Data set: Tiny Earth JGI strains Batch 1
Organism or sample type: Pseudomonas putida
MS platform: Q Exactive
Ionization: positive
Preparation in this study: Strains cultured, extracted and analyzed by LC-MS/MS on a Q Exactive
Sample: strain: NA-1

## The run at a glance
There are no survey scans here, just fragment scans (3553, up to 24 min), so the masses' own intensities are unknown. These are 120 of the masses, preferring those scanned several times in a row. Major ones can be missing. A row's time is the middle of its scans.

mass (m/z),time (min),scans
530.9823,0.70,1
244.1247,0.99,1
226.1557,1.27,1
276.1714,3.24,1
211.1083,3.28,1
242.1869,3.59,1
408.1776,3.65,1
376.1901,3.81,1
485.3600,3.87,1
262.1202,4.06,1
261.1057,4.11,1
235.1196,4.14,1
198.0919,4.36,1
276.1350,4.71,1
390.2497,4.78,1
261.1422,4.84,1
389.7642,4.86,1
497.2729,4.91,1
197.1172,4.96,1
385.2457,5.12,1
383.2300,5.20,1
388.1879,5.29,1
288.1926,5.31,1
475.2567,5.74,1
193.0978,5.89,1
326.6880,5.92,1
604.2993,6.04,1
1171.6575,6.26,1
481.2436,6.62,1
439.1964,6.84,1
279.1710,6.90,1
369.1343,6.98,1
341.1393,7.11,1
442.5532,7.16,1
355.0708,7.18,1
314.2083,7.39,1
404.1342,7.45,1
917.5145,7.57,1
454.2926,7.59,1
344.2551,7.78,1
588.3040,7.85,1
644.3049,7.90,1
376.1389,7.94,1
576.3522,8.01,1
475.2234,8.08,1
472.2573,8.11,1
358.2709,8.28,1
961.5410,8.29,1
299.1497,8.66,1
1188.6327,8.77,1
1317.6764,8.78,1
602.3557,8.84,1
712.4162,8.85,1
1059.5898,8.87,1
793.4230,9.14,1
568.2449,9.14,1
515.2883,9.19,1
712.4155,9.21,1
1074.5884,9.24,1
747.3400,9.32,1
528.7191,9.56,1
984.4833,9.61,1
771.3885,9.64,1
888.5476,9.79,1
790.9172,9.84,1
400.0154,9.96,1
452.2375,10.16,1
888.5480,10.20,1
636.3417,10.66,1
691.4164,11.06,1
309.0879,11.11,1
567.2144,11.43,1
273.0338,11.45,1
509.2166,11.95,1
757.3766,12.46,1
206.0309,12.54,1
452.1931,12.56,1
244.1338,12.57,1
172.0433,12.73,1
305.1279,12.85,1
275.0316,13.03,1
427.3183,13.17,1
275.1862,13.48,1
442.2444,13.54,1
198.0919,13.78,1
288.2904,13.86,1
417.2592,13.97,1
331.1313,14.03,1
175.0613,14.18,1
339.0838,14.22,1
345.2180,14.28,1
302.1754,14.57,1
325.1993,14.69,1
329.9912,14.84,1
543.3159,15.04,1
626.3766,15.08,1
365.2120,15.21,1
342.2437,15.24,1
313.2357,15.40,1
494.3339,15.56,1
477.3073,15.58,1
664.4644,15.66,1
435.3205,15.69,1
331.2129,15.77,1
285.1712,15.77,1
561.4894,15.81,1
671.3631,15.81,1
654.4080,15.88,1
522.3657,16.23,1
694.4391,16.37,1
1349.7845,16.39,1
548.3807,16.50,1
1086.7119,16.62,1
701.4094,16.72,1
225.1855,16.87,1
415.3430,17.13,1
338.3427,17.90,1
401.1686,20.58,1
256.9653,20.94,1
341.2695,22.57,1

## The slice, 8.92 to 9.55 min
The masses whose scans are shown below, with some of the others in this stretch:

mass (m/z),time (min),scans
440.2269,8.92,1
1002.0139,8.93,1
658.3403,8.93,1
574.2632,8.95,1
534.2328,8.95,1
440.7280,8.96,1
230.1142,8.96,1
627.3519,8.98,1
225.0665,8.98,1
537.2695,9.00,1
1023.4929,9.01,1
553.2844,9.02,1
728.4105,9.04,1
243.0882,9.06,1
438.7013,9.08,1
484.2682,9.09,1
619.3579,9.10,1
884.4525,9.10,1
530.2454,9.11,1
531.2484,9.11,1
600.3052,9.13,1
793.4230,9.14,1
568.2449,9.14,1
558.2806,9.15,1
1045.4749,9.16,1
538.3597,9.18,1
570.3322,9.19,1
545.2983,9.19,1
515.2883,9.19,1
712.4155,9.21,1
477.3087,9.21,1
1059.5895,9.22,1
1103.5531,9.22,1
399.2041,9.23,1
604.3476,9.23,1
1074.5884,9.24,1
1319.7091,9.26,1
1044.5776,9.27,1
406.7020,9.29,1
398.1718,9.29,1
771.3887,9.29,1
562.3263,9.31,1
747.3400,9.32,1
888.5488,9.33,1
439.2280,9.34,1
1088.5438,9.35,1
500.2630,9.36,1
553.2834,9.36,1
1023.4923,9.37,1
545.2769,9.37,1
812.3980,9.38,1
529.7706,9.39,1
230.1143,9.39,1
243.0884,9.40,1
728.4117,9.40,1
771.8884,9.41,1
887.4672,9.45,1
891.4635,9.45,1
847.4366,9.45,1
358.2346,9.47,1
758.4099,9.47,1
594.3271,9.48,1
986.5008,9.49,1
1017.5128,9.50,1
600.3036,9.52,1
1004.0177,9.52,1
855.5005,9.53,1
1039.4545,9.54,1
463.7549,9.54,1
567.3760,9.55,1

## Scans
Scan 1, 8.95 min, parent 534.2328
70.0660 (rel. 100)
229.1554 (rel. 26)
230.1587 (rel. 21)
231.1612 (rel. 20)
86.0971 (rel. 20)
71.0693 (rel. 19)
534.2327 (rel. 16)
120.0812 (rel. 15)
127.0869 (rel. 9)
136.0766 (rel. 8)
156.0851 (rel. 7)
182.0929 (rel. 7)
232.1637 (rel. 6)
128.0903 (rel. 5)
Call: Low-mass fragments fit 136.0766 C8H10NO+, 127.0869 C6H11N2O+, 120.0812 C8H10N+, 86.0971 C5H12N+. Commonly read as 120.0812 (phenylalanine immonium), 86.0971 (leucine or isoleucine immonium), though other structures fit.

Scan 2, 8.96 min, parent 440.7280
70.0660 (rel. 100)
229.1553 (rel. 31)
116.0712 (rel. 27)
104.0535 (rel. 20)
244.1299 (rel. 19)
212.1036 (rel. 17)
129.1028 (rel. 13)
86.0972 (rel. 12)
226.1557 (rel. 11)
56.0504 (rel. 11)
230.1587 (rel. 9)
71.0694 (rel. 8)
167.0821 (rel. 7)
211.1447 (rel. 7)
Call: Low-mass fragments fit 167.0821 C8H11N2O2+, 129.1028 C6H13N2O+, 116.0712 C5H10NO2+, 86.0972 C5H12N+.

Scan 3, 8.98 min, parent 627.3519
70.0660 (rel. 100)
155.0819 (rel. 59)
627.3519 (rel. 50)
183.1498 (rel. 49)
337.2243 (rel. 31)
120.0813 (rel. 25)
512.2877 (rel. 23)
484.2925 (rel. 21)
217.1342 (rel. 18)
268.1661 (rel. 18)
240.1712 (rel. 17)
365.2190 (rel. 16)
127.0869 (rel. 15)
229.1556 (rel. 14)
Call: C32H47N6O7+; most likely C32H46N6O7 as [M+H]+. No structure assigned. Confidence 0.96. Likely class: Polypeptides.
Candidates for C32H46N6O7 [M+H]+, with the chance of each: Isoleucine, L-prolyl-phenylalanyl-prolylglycyl-prolyl-, CCC(C)C(NC(=O)C1CCCN1C(=O)CNC(=O)C1CCCN1C(=O)C(Cc1ccccc1)NC(=O)C1CCCN1)C(=O)O: 0.14; CC(C)CC(NC(=O)C1CCCN1C(=O)CNC(=O)C1CCCN1C(=O)C(N)Cc1ccccc1)C(=O)N1CCCC1C(=O)O (in silico): 0.05; CCC(C)C(NC(=O)C1CCCN1C(=O)CNC(=O)C1CCCN1C(=O)C(N)Cc1ccccc1)C(=O)N1CCCC1C(=O)O (in silico): 0.03; other: 0.78
Fragment ions: 70.0660 C4H8N+; 120.0813 C8H10N+; 127.0869 C6H11N2O+; 155.0819 C7H11N2O2+; 183.1498 C10H19N2O+; 217.1342 C13H17N2O+; 229.1556 C11H21N2O3+; 240.1712 C12H22N3O2+; 268.1661 C13H22N3O3+; 365.2190 C18H29N4O4+; 484.2925 C26H38N5O4+ (C6H9NO3 lost); 512.2877 C27H38N5O5+ (C5H9NO2 lost); 627.3519 C32H47N6O7+ precursor

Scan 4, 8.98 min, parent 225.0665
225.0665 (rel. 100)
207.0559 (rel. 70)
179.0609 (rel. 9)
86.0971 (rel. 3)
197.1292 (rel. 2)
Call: Likely phenazine-1-carboxylic acid, O=C(O)c1cccc2nc3ccccc3nc12 or a close isomer (C13H8N2O2, [M+H]+). Confidence 0.88. Likely class: Diazanaphthalenes.
Candidates for C13H8N2O2 [M+H]+, with the chance of each: phenazine-1-carboxylic acid, O=C(O)c1cccc2nc3ccccc3nc12: 0.45; other: 0.55
Fragment ions: 179.0609 C12H7N2+ (CH2O2 lost); 207.0559 C13H7N2O+ (H2O lost); 225.0665 C13H9N2O2+ precursor

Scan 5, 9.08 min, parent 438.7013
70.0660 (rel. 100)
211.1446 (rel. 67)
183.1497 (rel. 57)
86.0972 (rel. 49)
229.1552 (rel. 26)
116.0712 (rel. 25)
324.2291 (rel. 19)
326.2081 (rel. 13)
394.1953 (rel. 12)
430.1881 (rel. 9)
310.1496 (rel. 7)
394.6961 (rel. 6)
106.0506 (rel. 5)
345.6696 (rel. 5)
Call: Low-mass fragments fit 116.0712 C5H10NO2+, 106.0506 C3H8NO3+, 86.0972 C5H12N+. Commonly read as 86.0972 (leucine or isoleucine immonium), though other structures fit.

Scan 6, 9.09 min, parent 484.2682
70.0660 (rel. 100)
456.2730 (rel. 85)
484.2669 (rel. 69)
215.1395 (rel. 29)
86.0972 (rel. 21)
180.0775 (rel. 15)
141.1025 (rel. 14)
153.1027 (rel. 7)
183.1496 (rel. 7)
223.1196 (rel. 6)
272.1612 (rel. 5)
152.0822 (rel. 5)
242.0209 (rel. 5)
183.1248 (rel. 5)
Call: C24H34N7O4+; most likely C24H33N7O4 as [M+H]+. No structure assigned. Confidence 0.94. Likely class: Carboxylic acids and derivatives.
Fragment ions: 70.0660 C4H8N+; 86.0972 C5H12N+; 141.1025 C7H13N2O+; 152.0822 C7H10N3O+; 153.1027 C8H13N2O+; 180.0775 C8H10N3O2+; 183.1248 C8H15N4O+; 183.1496 C10H19N2O+; 215.1395 C10H19N2O3+; 223.1196 C10H15N4O2+; 272.1612 C12H22N3O4+; 456.2730 C23H34N7O3+ (CO lost); 484.2669 C24H34N7O4+ precursor

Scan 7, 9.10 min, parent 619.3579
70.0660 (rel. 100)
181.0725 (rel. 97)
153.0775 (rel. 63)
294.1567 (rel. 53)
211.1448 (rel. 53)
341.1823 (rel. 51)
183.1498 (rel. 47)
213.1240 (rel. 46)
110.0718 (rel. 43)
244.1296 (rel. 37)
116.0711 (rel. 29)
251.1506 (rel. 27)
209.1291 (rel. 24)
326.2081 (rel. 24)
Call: C29H47N8O7+; most likely C29H46N8O7 as [M+H]+. No structure assigned. Confidence 0.94. Likely class: Polypeptides.
Fragment ions: 70.0660 C4H8N+; 110.0718 C5H8N3+; 116.0711 C5H10NO2+; 153.0775 C6H9N4O+; 181.0725 C7H9N4O2+; 183.1498 C10H19N2O+; 209.1291 C11H17N2O2+; 211.1448 C11H19N2O2+; 213.1240 C10H17N2O3+; 244.1296 C10H18N3O4+; 326.2081 C16H28N3O4+

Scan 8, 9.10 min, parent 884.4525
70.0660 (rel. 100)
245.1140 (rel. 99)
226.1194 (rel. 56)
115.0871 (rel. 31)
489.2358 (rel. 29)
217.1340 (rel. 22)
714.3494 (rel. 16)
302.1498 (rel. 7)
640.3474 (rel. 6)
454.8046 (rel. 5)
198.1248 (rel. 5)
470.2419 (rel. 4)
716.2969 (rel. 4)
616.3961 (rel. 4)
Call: Ion formula probably C42H62N9O12+. Another ion of the same compound would help confirm this. Confidence 0.51.
Fragment ions: 70.0660 C4H8N+; 115.0871 C5H11N2O+; 198.1248 C9H16N3O2+; 217.1340 C13H17N2O+; 226.1194 C10H16N3O3+; 245.1140 C10H17N2O5+

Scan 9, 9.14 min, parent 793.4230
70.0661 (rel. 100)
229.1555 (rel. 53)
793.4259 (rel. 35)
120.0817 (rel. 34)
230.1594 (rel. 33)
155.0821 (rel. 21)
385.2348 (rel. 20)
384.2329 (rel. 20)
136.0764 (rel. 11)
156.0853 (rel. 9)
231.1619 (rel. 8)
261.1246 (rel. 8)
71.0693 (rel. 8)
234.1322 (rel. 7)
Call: Low-mass fragments fit 155.0821 C7H11N2O2+, 136.0764 C8H10NO+, 120.0817 C8H10N+. Commonly read as 120.0817 (phenylalanine immonium), though other structures fit.

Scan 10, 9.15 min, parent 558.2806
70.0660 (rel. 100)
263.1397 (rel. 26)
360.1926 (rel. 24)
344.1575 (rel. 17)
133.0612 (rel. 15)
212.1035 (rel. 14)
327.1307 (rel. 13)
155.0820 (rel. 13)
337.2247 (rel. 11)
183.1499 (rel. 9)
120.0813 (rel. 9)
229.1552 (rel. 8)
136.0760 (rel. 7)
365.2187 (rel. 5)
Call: Low-mass fragments fit 155.0820 C7H11N2O2+, 136.0760 C8H10NO+, 120.0813 C8H10N+.

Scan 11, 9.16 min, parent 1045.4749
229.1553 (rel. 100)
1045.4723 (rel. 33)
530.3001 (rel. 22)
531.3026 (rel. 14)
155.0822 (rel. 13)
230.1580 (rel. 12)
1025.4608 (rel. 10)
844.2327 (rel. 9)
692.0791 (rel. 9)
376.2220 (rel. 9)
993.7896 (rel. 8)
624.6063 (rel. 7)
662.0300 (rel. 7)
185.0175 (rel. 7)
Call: Low-mass fragments fit 155.0822 C7H11N2O2+.

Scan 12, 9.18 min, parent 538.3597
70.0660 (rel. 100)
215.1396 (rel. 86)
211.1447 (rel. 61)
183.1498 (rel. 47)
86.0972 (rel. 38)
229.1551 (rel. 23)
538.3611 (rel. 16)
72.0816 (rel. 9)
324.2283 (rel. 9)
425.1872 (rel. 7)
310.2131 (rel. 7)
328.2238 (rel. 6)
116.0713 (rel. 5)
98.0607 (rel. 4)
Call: C27H48N5O6+; most likely C27H47N5O6 as [M+H]+. No structure assigned. Confidence 1.00.
Fragment ions: 70.0660 C4H8N+; 72.0816 C4H10N+; 86.0972 C5H12N+; 116.0713 C5H10NO2+; 183.1498 C10H19N2O+; 211.1447 C11H19N2O2+; 215.1396 C10H19N2O3+; 229.1551 C11H21N2O3+; 310.2131 C16H28N3O3+; 328.2238 C16H30N3O4+; 538.3611 C27H48N5O6+ precursor

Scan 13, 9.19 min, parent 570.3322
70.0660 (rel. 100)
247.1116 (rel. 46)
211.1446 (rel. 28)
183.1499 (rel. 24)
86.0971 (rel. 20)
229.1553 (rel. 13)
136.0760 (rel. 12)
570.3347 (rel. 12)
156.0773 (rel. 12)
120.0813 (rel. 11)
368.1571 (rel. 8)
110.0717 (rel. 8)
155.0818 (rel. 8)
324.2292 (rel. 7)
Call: Low-mass fragments fit 156.0773 C6H10N3O2+, 155.0818 C7H11N2O2+, 136.0760 C8H10NO+, 120.0813 C8H10N+, 110.0717 C5H8N3+, 86.0971 C5H12N+. Commonly read as 86.0971 (leucine or isoleucine immonium), though other structures fit.

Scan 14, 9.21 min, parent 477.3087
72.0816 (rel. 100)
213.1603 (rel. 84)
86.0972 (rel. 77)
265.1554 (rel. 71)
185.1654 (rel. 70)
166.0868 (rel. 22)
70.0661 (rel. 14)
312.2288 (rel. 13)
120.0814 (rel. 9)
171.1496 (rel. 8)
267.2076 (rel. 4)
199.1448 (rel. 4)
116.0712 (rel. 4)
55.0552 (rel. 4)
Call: C25H41N4O5+; most likely C25H40N4O5 as [M+H]+. No structure assigned. Confidence 1.00. Likely class: Polypeptides.
Candidates for C25H40N4O5 [M+H]+, with the chance of each: CCC(C)C(N)C(=O)NC(C(=O)NC(C(=O)NC(Cc1ccccc1)C(=O)O)C(C)C)C(C)C (in silico): 0.19; CC(C)CC(N)C(=O)NC(C(=O)NC(C(=O)NC(Cc1ccccc1)C(=O)O)C(C)C)C(C)C (in silico): 0.03; other: 0.78
Fragment ions: 70.0661 C4H8N+; 72.0816 C4H10N+; 86.0972 C5H12N+; 120.0814 C8H10N+; 166.0868 C9H12NO2+; 171.1496 C9H19N2O+; 185.1654 C10H21N2O+; 199.1448 C10H19N2O2+; 213.1603 C11H21N2O2+; 265.1554 C14H21N2O3+; 267.2076 C15H27N2O2+; 312.2288 C16H30N3O3+ (C9H11NO2 lost)

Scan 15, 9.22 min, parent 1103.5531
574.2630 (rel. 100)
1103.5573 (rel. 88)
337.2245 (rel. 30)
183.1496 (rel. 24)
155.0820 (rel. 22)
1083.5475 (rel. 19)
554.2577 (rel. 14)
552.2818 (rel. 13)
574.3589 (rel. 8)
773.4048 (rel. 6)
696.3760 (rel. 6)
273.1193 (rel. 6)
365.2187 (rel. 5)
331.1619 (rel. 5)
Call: Neutral losses: HF to 1083.5475. Low-mass fragments fit 155.0820 C7H11N2O2+.

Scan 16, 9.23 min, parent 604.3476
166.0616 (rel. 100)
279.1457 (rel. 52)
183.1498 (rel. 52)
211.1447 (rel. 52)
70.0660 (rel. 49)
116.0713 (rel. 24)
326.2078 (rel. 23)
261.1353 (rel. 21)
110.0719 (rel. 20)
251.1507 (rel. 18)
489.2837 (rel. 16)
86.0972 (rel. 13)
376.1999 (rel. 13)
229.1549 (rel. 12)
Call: C29H46N7O7+; most likely C29H45N7O7 as [M+H]+. No structure assigned. Confidence 0.99. Likely class: Polypeptides.
Fragment ions: 70.0660 C4H8N+; 86.0972 C5H12N+; 110.0719 C5H8N3+; 116.0713 C5H10NO2+; 166.0616 C7H8N3O2+; 183.1498 C10H19N2O+; 211.1447 C11H19N2O2+; 229.1549 C11H21N2O3+; 376.1999 C18H26N5O4+; 489.2837 C24H37N6O5+ (C5H9NO2 lost)

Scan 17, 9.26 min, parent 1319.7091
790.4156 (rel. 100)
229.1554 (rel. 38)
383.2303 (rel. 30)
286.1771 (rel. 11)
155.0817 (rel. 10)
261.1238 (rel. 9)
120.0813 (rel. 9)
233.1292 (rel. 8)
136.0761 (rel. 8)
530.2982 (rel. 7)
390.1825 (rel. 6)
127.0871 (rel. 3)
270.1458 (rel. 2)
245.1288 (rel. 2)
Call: Low-mass fragments fit 155.0817 C7H11N2O2+, 136.0761 C8H10NO+, 120.0813 C8H10N+.

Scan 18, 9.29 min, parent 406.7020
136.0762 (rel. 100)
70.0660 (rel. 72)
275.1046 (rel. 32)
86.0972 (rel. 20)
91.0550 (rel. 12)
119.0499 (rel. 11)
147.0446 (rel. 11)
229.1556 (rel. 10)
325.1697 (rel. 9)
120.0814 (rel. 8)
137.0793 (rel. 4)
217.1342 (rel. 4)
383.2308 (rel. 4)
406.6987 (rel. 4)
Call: Low-mass fragments fit 136.0762 C8H10NO+, 120.0814 C8H10N+, 91.0550 C7H7+, 86.0972 C5H12N+. Commonly read as 136.0762 (tyrosine immonium), 86.0972 (leucine or isoleucine immonium), though other structures fit.

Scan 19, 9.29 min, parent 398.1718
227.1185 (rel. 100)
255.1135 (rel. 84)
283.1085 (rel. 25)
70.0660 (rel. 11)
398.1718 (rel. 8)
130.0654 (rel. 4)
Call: C21H24N3O5+; most likely C21H23N3O5 as [M+H]+. No structure assigned. Confidence 0.95. Likely class: Carboxylic acids and derivatives.
Fragment ions: 70.0660 C4H8N+; 130.0654 C9H8N+; 227.1185 C14H15N2O+ (C7H9NO4 lost); 255.1135 C15H15N2O2+ (C6H9NO3 lost); 283.1085 C16H15N2O3+ (C5H9NO2 lost); 398.1718 C21H24N3O5+ precursor

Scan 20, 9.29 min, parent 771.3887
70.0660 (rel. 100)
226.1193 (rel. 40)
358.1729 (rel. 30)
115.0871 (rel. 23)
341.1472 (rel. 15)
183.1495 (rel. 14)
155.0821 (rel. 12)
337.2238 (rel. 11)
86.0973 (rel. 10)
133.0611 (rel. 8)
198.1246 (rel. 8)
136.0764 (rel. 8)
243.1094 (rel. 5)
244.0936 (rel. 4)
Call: Low-mass fragments fit 155.0821 C7H11N2O2+, 136.0764 C8H10NO+, 115.0871 C5H11N2O+, 86.0973 C5H12N+.

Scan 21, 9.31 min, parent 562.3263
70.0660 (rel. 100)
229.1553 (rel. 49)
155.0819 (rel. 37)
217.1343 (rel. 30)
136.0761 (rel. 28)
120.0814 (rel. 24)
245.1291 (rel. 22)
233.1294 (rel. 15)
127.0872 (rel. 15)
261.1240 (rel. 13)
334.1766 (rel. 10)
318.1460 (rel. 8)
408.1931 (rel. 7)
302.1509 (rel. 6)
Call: C28H44N5O7+; most likely C28H43N5O7 as [M+H]+. No structure assigned. Confidence 0.90. Likely class: Polypeptides.
Fragment ions: 70.0660 C4H8N+; 120.0814 C8H10N+; 127.0872 C6H11N2O+; 136.0761 C8H10NO+; 155.0819 C7H11N2O2+; 217.1343 C13H17N2O+; 229.1553 C11H21N2O3+; 233.1294 C13H17N2O2+; 245.1291 C14H17N2O2+; 261.1240 C14H17N2O3+; 302.1509 C16H20N3O3+; 318.1460 C16H20N3O4+; 334.1766 C17H24N3O4+

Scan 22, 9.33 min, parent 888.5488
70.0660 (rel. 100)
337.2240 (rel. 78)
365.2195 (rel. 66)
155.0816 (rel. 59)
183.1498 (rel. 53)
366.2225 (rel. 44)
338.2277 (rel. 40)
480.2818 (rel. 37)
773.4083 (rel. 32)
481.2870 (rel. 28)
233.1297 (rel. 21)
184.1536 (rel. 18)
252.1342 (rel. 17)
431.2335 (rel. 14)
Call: Unassigned.

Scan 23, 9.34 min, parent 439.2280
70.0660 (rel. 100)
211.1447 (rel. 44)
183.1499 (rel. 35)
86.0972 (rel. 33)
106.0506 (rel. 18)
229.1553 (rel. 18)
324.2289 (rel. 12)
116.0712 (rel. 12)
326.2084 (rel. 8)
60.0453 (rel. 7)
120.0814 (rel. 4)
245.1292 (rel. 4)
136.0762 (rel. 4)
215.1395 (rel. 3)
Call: Low-mass fragments fit 116.0712 C5H10NO2+, 106.0506 C3H8NO3+, 86.0972 C5H12N+. Commonly read as 86.0972 (leucine or isoleucine immonium), though other structures fit.

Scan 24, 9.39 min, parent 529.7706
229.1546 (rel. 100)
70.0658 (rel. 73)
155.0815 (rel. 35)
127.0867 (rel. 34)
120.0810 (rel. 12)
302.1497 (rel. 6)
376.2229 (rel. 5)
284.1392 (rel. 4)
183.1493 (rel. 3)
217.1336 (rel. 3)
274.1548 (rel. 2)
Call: Low-mass fragments fit 127.0867 C6H11N2O+, 120.0810 C8H10N+, 70.0658 C4H8N+. Commonly read as 70.0658 (proline immonium), though other structures fit.

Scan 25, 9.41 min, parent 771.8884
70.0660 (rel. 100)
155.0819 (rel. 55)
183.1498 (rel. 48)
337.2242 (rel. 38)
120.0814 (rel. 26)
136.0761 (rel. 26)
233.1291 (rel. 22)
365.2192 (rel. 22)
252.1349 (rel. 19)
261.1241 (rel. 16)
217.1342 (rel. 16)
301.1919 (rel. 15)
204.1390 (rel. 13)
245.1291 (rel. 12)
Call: Low-mass fragments fit 155.0819 C7H11N2O2+, 136.0761 C8H10NO+, 120.0814 C8H10N+. Commonly read as 136.0761 (tyrosine immonium), 120.0814 (phenylalanine immonium), though other structures fit.

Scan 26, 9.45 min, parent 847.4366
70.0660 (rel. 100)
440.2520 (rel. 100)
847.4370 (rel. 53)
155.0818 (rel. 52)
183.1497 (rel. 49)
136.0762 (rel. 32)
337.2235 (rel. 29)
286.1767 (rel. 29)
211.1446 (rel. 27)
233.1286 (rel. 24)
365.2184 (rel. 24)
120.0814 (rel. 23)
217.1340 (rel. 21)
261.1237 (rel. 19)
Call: C43H59N8O10+; most likely C43H58N8O10 as [M+H]+. No structure assigned. Confidence 0.95. Likely class: Polypeptides.
Fragment ions: 70.0660 C4H8N+; 120.0814 C8H10N+; 136.0762 C8H10NO+; 155.0818 C7H11N2O2+; 183.1497 C10H19N2O+; 211.1446 C11H19N2O2+; 217.1340 C13H17N2O+; 233.1286 C13H17N2O2+; 261.1237 C14H17N2O3+; 286.1767 C13H24N3O4+; 337.2235 C16H33O7+; 365.2184 C17H33O8+; 847.4370 C43H59N8O10+ precursor

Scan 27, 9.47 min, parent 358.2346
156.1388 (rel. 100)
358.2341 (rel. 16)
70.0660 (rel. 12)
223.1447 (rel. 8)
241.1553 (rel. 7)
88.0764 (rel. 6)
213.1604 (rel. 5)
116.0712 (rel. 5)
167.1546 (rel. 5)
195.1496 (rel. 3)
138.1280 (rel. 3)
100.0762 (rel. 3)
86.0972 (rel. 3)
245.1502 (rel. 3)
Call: The ion is C17H32N3O5+. Confidence 0.94.
Fragment ions: 70.0660 C4H8N+; 88.0764 C4H10NO+; 116.0712 C5H10NO2+; 156.1388 C9H18NO+; 167.1546 C10H19N2+ (C7H13NO5 lost); 213.1604 C11H21N2O2+ (C6H11NO3 lost); 223.1447 C12H19N2O2+ (C5H13NO3 lost); 241.1553 C12H21N2O3+ (C5H11NO2 lost); 358.2341 C17H32N3O5+ precursor

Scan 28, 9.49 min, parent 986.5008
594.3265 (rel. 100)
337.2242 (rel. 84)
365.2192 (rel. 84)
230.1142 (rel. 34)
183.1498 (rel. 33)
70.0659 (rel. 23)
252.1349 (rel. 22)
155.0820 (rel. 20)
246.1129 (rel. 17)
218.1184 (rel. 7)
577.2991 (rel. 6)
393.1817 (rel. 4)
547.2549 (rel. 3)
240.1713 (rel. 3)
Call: Ion formula probably C45H73KN9O13+. Another ion of the same compound would help confirm this. Confidence 0.76.
Fragment ions: 70.0659 C4H8N+; 155.0820 C7H11N2O2+; 183.1498 C10H19N2O+; 218.1184 C13H16NO2+

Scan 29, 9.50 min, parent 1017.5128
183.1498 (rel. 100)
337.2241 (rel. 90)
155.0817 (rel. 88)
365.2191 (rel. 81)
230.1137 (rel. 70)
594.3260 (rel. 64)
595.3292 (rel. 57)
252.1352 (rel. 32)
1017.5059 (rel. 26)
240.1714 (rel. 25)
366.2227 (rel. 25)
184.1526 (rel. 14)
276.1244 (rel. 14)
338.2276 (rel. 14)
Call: Low-mass fragments fit 155.0817 C7H11N2O2+.

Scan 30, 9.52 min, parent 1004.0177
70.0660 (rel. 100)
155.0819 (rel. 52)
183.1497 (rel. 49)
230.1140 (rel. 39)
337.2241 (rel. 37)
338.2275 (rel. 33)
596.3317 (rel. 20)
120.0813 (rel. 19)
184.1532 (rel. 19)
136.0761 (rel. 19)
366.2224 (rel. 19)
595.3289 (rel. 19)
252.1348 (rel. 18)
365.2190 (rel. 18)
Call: Low-mass fragments fit 155.0819 C7H11N2O2+, 136.0761 C8H10NO+, 120.0813 C8H10N+. Commonly read as 136.0761 (tyrosine immonium), 120.0813 (phenylalanine immonium), though other structures fit.

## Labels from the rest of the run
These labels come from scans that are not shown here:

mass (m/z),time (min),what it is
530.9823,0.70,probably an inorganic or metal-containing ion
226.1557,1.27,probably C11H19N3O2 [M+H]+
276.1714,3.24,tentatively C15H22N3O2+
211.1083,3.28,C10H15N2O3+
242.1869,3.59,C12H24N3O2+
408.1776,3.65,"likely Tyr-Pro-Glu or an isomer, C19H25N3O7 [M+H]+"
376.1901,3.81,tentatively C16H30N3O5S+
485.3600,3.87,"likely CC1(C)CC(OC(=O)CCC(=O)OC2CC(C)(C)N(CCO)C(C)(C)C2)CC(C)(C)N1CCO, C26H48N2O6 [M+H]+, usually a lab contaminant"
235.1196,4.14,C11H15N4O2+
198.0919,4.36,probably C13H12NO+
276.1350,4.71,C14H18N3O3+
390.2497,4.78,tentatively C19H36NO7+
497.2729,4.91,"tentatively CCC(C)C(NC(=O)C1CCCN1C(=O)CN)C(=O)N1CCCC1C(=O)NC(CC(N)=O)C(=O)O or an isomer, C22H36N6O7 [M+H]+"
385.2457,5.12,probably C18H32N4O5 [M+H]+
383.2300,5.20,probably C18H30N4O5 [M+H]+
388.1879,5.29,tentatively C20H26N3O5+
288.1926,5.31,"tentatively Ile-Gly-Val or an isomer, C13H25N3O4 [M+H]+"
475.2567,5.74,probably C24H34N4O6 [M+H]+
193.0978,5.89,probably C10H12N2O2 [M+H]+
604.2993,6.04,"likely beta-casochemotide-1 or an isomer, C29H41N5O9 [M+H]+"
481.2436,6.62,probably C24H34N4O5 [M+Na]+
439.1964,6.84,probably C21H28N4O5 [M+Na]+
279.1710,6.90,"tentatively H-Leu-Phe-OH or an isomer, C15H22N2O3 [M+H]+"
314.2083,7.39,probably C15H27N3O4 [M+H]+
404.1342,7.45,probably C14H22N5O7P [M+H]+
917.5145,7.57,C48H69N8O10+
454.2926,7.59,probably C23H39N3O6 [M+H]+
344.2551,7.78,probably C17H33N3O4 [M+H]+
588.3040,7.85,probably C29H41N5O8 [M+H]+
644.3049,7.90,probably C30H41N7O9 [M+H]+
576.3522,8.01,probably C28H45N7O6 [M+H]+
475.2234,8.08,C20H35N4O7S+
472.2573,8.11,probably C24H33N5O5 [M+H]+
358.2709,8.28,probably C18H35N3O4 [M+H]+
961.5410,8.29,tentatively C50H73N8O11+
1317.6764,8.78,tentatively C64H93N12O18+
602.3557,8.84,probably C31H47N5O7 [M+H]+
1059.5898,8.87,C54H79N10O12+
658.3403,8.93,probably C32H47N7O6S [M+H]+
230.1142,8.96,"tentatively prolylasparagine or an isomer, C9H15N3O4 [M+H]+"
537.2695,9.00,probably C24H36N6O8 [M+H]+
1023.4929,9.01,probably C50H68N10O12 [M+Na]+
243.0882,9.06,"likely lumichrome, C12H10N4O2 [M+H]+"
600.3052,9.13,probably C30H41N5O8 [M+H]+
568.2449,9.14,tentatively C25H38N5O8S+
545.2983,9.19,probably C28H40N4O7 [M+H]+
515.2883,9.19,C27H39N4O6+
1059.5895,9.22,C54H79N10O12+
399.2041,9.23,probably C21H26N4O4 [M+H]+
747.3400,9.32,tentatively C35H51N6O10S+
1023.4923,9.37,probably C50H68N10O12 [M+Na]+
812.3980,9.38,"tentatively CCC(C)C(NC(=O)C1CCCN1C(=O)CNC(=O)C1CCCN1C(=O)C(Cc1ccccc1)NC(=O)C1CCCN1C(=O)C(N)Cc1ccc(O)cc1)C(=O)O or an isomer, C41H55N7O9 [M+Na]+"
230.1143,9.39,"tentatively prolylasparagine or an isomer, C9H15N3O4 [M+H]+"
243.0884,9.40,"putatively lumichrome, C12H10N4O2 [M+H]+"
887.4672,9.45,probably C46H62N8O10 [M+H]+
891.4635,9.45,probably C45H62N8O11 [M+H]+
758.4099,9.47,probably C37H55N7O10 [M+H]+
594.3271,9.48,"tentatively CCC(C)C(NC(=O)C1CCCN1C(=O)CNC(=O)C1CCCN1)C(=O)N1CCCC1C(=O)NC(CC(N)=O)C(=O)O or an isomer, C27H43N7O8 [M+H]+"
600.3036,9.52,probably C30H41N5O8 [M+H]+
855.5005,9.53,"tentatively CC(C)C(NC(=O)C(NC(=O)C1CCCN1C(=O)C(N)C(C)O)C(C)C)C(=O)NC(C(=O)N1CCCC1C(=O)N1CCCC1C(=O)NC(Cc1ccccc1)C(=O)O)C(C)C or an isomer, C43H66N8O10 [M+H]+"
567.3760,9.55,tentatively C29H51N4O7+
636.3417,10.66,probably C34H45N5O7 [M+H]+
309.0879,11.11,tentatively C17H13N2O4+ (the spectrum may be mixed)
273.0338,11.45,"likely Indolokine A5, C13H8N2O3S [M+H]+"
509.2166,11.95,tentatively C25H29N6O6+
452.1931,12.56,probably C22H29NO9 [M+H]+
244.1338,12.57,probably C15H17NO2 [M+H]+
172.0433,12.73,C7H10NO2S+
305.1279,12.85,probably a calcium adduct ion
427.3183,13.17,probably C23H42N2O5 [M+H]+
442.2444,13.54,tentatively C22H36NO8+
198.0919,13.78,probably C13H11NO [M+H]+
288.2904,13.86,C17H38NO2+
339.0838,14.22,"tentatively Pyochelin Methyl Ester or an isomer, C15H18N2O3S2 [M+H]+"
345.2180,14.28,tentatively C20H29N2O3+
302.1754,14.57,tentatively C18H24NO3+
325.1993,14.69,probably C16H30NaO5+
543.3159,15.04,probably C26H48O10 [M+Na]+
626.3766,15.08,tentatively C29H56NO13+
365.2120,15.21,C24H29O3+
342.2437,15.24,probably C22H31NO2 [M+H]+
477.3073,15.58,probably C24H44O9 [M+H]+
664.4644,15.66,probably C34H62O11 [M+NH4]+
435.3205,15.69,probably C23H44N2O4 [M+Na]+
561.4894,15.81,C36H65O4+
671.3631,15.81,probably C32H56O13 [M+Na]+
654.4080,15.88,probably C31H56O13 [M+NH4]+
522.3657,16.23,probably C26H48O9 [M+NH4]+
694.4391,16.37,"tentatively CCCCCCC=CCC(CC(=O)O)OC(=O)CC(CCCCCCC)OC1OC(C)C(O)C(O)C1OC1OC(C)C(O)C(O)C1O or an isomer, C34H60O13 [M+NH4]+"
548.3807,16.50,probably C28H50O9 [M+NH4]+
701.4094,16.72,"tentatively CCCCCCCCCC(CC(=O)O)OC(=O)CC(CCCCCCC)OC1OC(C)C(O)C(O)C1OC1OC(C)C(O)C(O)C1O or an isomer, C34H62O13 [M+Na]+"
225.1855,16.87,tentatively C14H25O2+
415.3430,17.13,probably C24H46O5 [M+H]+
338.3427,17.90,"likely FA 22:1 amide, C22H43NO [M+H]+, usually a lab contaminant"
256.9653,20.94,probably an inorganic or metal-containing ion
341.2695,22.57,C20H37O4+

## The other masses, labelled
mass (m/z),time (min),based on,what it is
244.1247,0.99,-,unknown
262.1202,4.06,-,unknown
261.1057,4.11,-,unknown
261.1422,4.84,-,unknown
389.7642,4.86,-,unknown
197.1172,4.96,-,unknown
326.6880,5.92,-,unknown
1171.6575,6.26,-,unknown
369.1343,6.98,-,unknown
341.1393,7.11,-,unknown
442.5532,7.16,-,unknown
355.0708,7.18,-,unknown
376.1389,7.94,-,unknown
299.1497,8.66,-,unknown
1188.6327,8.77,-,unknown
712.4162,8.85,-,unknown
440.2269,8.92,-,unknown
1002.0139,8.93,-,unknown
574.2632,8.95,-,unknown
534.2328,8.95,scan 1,unknown
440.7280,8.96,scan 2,unknown
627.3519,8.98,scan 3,probably C32H46N6O7 [M+H]+
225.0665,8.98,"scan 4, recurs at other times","likely phenazine-1-carboxylic acid or an isomer, C13H8N2O2 [M+H]+ (perhaps background, or a peak's tail)"
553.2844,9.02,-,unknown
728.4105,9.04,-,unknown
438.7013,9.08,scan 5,unknown
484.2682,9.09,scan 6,probably C24H33N7O4 [M+H]+
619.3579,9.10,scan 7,probably C29H46N8O7 [M+H]+
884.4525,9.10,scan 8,tentatively C42H62N9O12+
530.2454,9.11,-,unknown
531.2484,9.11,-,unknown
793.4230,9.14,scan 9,unknown
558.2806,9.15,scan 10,unknown
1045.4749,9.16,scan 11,unknown
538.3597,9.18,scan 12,probably C27H47N5O6 [M+H]+
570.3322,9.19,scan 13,unknown
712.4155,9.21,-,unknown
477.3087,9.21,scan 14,probably C25H40N4O5 [M+H]+
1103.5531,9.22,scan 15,unknown
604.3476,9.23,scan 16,probably C29H45N7O7 [M+H]+
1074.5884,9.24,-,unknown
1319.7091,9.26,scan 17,unknown
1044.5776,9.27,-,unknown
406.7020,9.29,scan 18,unknown
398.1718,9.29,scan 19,probably C21H23N3O5 [M+H]+
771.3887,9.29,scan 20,unknown
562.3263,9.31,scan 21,probably C28H43N5O7 [M+H]+
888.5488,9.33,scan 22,unknown
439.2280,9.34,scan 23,unknown
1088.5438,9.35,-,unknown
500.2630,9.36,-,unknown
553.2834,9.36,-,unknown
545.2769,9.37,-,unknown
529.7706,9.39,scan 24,unknown
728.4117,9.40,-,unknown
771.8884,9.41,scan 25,unknown
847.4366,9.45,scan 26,probably C43H58N8O10 [M+H]+
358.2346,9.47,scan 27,C17H32N3O5+
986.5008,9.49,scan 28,tentatively C45H73KN9O13+
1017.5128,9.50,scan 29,unknown
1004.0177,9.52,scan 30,unknown
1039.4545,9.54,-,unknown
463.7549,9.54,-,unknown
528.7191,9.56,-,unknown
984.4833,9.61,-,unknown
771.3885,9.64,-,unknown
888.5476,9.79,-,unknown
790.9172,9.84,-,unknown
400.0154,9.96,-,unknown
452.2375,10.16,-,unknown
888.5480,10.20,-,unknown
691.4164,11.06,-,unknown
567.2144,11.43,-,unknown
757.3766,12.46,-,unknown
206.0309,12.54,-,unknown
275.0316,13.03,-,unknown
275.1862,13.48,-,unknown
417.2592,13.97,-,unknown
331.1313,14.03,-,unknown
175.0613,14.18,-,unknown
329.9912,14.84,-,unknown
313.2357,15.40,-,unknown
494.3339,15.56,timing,probably [M+NH4]+ of the molecule that gives 477.3073 (C24H44O9)
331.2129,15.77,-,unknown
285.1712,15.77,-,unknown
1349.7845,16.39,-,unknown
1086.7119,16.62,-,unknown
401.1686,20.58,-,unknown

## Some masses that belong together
- At 15.58 min, 2 masses probably come from one molecule, C24H44O9: 477.3073 [M+H]+ and 494.3339 [M+NH4]+.